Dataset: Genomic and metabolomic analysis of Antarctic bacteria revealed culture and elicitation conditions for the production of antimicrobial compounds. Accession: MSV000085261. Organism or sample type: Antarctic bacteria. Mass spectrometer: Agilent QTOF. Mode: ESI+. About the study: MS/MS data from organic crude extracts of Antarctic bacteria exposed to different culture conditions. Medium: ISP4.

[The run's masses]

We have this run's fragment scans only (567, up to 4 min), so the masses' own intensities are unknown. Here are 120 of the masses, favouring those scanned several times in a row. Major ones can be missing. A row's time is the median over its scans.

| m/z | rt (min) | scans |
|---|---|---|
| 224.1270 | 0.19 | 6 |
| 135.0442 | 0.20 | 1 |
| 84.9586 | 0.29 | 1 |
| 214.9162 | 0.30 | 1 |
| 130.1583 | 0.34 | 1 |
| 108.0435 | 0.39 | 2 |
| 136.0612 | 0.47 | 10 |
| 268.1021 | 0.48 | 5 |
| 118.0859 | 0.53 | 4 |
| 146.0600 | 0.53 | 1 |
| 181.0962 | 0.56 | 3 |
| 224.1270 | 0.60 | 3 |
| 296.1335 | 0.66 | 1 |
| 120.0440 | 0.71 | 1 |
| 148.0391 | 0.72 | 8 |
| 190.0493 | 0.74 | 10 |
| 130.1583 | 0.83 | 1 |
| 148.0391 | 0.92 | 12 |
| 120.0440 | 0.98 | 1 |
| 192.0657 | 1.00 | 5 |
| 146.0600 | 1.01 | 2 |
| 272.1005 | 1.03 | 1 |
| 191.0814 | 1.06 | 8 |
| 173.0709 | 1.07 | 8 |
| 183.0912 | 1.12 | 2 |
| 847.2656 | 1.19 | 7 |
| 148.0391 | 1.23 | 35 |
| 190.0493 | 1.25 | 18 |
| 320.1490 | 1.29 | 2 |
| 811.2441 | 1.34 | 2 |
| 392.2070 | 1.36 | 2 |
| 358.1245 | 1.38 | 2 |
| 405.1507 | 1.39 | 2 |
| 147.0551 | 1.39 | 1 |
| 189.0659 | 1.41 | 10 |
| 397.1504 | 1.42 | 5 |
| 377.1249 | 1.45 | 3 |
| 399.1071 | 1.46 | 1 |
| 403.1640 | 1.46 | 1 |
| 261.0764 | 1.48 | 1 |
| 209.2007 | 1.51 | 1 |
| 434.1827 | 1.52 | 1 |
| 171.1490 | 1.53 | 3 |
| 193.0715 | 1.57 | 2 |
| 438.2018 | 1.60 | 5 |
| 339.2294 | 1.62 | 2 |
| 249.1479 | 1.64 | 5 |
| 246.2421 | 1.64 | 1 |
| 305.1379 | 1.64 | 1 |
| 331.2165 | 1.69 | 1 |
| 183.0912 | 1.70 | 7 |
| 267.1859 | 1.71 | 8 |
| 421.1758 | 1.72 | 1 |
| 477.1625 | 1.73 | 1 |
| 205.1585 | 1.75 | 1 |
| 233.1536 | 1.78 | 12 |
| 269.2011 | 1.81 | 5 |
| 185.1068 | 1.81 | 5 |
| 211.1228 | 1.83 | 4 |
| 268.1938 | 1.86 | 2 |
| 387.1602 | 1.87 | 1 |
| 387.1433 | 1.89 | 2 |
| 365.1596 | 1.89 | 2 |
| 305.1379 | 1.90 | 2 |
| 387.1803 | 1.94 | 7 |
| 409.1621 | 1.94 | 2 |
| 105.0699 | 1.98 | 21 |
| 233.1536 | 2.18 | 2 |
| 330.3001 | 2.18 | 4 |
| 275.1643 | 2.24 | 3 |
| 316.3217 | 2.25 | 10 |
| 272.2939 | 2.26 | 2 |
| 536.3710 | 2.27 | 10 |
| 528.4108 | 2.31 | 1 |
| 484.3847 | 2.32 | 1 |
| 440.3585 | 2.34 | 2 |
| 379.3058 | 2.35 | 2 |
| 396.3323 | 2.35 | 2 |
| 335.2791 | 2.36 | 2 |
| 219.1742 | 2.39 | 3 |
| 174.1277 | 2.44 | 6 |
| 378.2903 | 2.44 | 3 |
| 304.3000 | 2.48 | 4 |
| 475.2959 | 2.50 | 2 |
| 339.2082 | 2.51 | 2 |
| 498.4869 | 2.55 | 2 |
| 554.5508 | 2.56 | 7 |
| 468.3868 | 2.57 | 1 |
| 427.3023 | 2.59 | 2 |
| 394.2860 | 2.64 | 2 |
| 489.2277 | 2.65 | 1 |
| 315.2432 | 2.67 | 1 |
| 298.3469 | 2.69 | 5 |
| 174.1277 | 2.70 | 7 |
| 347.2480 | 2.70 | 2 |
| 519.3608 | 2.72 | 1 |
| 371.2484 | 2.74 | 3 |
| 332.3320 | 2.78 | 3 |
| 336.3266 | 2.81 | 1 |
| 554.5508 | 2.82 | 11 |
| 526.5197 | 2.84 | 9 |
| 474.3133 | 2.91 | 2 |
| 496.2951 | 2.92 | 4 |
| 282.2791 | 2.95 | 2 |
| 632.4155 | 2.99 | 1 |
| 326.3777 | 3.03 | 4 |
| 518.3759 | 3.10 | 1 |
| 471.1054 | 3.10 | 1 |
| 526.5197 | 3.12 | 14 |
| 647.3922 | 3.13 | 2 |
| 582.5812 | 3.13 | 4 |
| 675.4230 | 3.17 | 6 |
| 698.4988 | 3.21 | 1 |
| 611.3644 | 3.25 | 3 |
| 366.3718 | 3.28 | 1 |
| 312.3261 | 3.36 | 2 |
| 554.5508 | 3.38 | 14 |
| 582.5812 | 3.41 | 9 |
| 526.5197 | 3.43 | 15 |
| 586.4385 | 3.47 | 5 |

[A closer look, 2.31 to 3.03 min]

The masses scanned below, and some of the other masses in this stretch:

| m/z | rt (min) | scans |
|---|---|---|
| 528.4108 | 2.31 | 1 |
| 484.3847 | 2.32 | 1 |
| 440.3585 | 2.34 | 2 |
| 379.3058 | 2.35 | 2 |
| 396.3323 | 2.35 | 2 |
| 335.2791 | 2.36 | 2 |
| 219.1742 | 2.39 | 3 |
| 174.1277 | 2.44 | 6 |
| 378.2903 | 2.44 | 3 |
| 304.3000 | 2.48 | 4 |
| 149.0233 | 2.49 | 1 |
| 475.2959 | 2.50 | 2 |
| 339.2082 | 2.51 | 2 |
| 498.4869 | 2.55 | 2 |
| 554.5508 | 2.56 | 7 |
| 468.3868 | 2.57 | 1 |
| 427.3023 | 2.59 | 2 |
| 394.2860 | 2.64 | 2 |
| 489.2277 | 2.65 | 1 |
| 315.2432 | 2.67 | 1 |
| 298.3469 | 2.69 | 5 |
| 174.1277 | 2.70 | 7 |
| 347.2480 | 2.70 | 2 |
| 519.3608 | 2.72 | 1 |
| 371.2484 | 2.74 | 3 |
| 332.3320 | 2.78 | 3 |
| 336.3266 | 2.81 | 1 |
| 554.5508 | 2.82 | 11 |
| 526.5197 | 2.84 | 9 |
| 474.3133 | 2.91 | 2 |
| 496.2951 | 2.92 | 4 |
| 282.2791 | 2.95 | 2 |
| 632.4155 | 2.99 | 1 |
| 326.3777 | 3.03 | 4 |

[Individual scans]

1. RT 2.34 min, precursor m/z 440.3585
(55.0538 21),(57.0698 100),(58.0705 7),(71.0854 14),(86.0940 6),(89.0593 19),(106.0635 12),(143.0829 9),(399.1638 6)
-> C22H50NO7+; most likely C22H46O7 as [M+NH4]+. No structure assigned. Likely class: Organooxygen compounds.
Candidates for C22H46O7 [M+NH4]+, with the chance of each:
- CCCCCCCCCCOCCOCCOCCOCCOCCOCCO (0.50)
- something else (0.50)

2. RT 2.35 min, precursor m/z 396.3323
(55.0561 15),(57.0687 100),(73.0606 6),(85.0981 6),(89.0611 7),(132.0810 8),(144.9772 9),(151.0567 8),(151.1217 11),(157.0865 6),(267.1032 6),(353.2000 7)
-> C20H46NO6+; most likely C20H42O6 as [M+NH4]+. No structure assigned. A better scan would help confirm this.
Candidates for C20H42O6 [M+NH4]+, with the chance of each:
- 2-[2-[2-[2-(2-decoxyethoxy)ethoxy]ethoxy]ethoxy]ethanol, CCCCCCCCCCOCCOCCOCCOCCOCCO (0.27)
- CCCCCCC(C)CCOCCOCCOCCOCCOCCO (0.04)
- something else (0.69)

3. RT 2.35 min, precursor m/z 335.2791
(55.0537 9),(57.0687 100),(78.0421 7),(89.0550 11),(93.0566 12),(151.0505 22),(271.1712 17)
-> C18H39O5+; most likely C18H38O5 as [M+H]+. No structure assigned. A better scan would help confirm this.
Candidates for C18H38O5 [M+H]+, with the chance of each:
- 2-[2-[2-(2-decoxyethoxy)ethoxy]ethoxy]ethanol, CCCCCCCCCCOCCOCCOCCOCCO (0.42)
- 2-[2-[2-[2-(3-methylnonoxy)ethoxy]ethoxy]ethoxy]ethanol, CCCCCCC(C)CCOCCOCCOCCOCCO (0.05)
- something else (0.53)

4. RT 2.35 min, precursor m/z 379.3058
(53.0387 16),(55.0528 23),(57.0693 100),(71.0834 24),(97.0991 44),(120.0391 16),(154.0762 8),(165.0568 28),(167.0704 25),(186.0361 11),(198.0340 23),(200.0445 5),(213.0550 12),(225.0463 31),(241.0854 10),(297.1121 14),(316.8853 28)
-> Low-mass fragments fit 57.0693 C4H9+, 55.0528 C4H7+, 53.0387 C4H5+. No formula scored well. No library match.

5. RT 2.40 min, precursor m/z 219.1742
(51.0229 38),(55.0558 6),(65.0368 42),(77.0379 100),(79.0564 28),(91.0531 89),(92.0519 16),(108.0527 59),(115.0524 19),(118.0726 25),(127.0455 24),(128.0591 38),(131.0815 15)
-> C15H23O+; most likely C15H22O as [M+H]+. No structure assigned.

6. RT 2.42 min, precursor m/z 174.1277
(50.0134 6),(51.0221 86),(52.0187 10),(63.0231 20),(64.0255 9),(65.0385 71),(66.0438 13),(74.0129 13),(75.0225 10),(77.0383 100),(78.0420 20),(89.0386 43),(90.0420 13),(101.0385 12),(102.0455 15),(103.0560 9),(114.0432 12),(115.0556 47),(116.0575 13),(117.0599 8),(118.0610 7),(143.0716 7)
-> Losses from the precursor: C3H9N to 115.0556. Tentatively 2,2,4-Trimethyl-1,2-dihydroquinoline, CC1=CC(C)(C)Nc2ccccc21 (C12H15N, [M+H]+).
Candidates for C12H15N [M+H]+, with the chance of each:
- 2,2,4-Trimethyl-1,2-dihydroquinoline, CC1=CC(C)(C)Nc2ccccc21 (0.55)
- something else (0.45)

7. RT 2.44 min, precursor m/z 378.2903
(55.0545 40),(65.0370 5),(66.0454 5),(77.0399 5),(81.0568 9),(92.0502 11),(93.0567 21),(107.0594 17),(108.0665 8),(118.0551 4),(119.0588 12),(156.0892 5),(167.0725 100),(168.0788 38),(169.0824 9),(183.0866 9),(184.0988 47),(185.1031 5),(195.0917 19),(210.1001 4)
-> Low-mass fragments fit 55.0545 C4H7+. Formula candidates: C25H36N3+ 0.18. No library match.

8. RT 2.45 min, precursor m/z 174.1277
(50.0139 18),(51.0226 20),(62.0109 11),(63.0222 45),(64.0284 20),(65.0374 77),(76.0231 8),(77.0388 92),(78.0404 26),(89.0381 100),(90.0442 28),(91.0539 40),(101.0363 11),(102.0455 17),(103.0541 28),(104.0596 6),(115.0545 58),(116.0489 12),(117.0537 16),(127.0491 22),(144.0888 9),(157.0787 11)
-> Losses from the precursor: C3H9N to 115.0545. Tentatively 2,2,4-Trimethyl-1,2-dihydroquinoline, CC1=CC(C)(C)Nc2ccccc21 (C12H15N, [M+H]+).
Candidates for C12H15N [M+H]+, with the chance of each:
- 2,2,4-Trimethyl-1,2-dihydroquinoline, CC1=CC(C)(C)Nc2ccccc21 (0.55)
- something else (0.45)

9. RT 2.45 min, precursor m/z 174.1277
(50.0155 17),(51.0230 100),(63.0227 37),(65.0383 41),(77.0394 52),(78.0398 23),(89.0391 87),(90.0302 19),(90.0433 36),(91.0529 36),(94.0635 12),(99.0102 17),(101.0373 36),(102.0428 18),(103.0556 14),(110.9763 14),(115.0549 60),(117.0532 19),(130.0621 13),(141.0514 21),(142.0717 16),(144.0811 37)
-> Losses from the precursor: C3H9N to 115.0549. Tentatively 2,2,4-Trimethyl-1,2-dihydroquinoline, CC1=CC(C)(C)Nc2ccccc21 (C12H15N, [M+H]+).
Candidates for C12H15N [M+H]+, with the chance of each:
- 2,2,4-Trimethyl-1,2-dihydroquinoline, CC1=CC(C)(C)Nc2ccccc21 (0.54)
- something else (0.46)

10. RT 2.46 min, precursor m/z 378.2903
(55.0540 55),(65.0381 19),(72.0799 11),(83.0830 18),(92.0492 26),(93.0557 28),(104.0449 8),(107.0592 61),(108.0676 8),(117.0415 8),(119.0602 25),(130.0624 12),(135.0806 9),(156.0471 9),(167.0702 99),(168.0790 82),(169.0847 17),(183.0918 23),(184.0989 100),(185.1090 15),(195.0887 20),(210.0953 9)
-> Low-mass fragments fit 72.0799 C4H10N+, 55.0540 C4H7+. No formula scored well. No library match.

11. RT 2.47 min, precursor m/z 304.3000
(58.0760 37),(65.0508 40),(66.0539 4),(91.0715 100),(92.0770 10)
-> Composition C21H38N+; not identified further. Some main peaks are unassigned, so the spectrum may be mixed.

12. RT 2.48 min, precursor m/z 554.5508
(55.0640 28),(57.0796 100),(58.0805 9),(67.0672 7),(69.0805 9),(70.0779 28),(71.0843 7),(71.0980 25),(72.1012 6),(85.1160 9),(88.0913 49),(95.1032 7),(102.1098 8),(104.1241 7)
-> Tentative composition C35H72NO3+. A better scan would help confirm this. Some main peaks are unassigned, so the spectrum may be mixed.

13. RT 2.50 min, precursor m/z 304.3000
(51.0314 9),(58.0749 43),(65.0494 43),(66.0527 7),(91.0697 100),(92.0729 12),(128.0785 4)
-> Composition C21H38N+; not identified further. Some main peaks are unassigned, so the spectrum may be mixed.

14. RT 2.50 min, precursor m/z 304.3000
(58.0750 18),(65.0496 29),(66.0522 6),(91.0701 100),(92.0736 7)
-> Composition C21H38N+; not identified further. Some main peaks are unassigned, so the spectrum may be mixed.

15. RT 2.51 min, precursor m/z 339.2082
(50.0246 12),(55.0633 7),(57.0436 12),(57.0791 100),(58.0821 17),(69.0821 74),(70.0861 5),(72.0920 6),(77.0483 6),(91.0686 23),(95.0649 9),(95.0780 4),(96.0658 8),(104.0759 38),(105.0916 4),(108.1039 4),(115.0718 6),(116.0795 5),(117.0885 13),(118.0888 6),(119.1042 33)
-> Tentative composition C21H27N2O2+. A better scan would help confirm this. Some main peaks are unassigned, so the spectrum may be mixed.

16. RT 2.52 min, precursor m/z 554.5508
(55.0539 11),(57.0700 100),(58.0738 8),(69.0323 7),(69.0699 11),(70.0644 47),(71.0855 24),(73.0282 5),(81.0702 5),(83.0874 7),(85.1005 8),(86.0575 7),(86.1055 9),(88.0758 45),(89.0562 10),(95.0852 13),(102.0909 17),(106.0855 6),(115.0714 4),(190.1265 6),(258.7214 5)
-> Tentative composition C35H72NO3+.

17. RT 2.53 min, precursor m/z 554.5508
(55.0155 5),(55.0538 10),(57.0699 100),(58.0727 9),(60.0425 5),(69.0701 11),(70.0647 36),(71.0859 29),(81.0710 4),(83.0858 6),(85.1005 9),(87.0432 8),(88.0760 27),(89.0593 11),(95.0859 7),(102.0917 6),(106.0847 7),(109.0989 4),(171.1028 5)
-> Tentative composition C35H72NO3+.

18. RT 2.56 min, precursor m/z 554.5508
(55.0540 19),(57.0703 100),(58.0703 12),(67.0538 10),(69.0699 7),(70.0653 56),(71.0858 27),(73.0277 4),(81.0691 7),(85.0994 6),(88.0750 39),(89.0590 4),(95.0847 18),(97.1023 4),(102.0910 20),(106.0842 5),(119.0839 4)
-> Tentative composition C35H72NO3+.

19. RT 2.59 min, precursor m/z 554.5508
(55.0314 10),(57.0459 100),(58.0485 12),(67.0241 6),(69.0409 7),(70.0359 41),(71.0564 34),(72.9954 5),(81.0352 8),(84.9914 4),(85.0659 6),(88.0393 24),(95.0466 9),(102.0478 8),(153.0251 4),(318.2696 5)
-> Tentative composition C35H72NO3+. A better scan would help confirm this. Some main peaks are unassigned, so the spectrum may be mixed.

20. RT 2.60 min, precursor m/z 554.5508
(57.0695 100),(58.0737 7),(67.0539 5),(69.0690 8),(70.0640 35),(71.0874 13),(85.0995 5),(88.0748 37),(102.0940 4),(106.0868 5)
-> Tentative composition C35H72NO3+.

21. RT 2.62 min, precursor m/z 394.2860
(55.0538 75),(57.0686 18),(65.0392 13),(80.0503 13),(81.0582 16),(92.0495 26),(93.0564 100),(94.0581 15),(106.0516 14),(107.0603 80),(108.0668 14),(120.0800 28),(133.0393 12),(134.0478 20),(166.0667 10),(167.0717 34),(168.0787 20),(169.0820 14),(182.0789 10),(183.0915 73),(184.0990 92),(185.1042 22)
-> Low-mass fragments fit 92.0495 C6H6N+, 80.0503 C5H6N+, 65.0392 C5H5+, 57.0686 C4H9+, 55.0538 C4H7+. No formula scored well. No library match.

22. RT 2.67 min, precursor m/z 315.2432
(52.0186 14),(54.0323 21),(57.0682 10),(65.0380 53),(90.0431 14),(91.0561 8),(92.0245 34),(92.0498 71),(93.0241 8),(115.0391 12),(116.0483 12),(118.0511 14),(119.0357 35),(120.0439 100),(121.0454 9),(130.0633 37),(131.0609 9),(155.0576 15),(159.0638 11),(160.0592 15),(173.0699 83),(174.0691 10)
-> Low-mass fragments fit 92.0498 C6H6N+, 57.0682 C4H9+, 54.0323 C3H4N+, 52.0186 C3H2N+. Formula candidates: C20H31N2O+ 0.34. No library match.

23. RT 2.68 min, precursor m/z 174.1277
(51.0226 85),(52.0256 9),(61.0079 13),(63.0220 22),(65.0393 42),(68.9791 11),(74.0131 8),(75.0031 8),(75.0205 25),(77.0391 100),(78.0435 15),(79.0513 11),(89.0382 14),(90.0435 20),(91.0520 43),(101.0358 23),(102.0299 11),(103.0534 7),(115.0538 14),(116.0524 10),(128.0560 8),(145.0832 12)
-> Losses from the precursor: C3H9N to 115.0538. Tentative composition C12H16N+. A better scan would help confirm this.

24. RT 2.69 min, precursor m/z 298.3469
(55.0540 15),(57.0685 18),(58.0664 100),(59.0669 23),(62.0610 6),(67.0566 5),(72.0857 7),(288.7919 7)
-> Composition C20H44N+; not identified further. Likely class: Organonitrogen compounds. A better scan would help confirm this.

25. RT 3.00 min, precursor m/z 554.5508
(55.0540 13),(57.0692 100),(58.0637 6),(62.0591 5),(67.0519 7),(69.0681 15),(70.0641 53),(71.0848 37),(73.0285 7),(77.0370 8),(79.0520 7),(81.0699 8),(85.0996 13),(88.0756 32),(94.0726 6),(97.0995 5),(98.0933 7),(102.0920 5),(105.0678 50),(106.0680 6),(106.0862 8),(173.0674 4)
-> Tentative composition C35H72NO3+.

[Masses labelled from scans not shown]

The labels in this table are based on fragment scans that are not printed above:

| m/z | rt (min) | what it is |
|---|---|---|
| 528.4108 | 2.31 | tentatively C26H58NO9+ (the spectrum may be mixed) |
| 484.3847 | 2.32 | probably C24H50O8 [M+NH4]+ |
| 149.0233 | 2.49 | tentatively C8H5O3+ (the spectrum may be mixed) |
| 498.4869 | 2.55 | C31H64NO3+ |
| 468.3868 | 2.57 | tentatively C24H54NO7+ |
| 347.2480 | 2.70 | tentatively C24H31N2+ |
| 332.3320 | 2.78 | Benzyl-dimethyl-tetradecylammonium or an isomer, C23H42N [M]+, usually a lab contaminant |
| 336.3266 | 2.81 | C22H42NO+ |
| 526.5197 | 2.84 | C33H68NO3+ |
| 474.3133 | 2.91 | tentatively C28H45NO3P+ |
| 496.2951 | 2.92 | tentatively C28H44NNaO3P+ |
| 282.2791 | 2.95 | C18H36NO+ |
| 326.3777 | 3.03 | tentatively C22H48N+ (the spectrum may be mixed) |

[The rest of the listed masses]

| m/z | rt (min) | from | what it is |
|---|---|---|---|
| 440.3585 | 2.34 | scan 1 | probably C22H46O7 [M+NH4]+ |
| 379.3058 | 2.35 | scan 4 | unknown |
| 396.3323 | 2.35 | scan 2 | probably C20H42O6 [M+NH4]+ |
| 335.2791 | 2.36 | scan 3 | probably C18H38O5 [M+H]+ |
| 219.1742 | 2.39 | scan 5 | probably C15H22O [M+H]+ |
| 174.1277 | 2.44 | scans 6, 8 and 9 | tentatively 2,2,4-Trimethyl-1,2-dihydroquinoline, C12H15N [M+H]+, usually a lab contaminant |
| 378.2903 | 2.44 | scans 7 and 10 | unknown |
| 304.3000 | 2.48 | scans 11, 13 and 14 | probably C21H38N+ (the spectrum may be mixed) |
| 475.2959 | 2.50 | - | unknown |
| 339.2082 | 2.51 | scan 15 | tentatively C21H27N2O2+ (the spectrum may be mixed) |
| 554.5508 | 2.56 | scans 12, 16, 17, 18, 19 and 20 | tentatively C35H72NO3+ (the spectrum may be mixed) |
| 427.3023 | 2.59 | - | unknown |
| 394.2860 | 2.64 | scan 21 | unknown |
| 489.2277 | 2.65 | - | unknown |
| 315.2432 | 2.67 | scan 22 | unknown |
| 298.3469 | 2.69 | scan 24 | probably C20H44N+ |
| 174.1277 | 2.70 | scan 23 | tentatively C12H16N+ |
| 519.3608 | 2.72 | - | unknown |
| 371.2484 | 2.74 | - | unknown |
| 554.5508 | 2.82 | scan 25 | tentatively C35H72NO3+ |
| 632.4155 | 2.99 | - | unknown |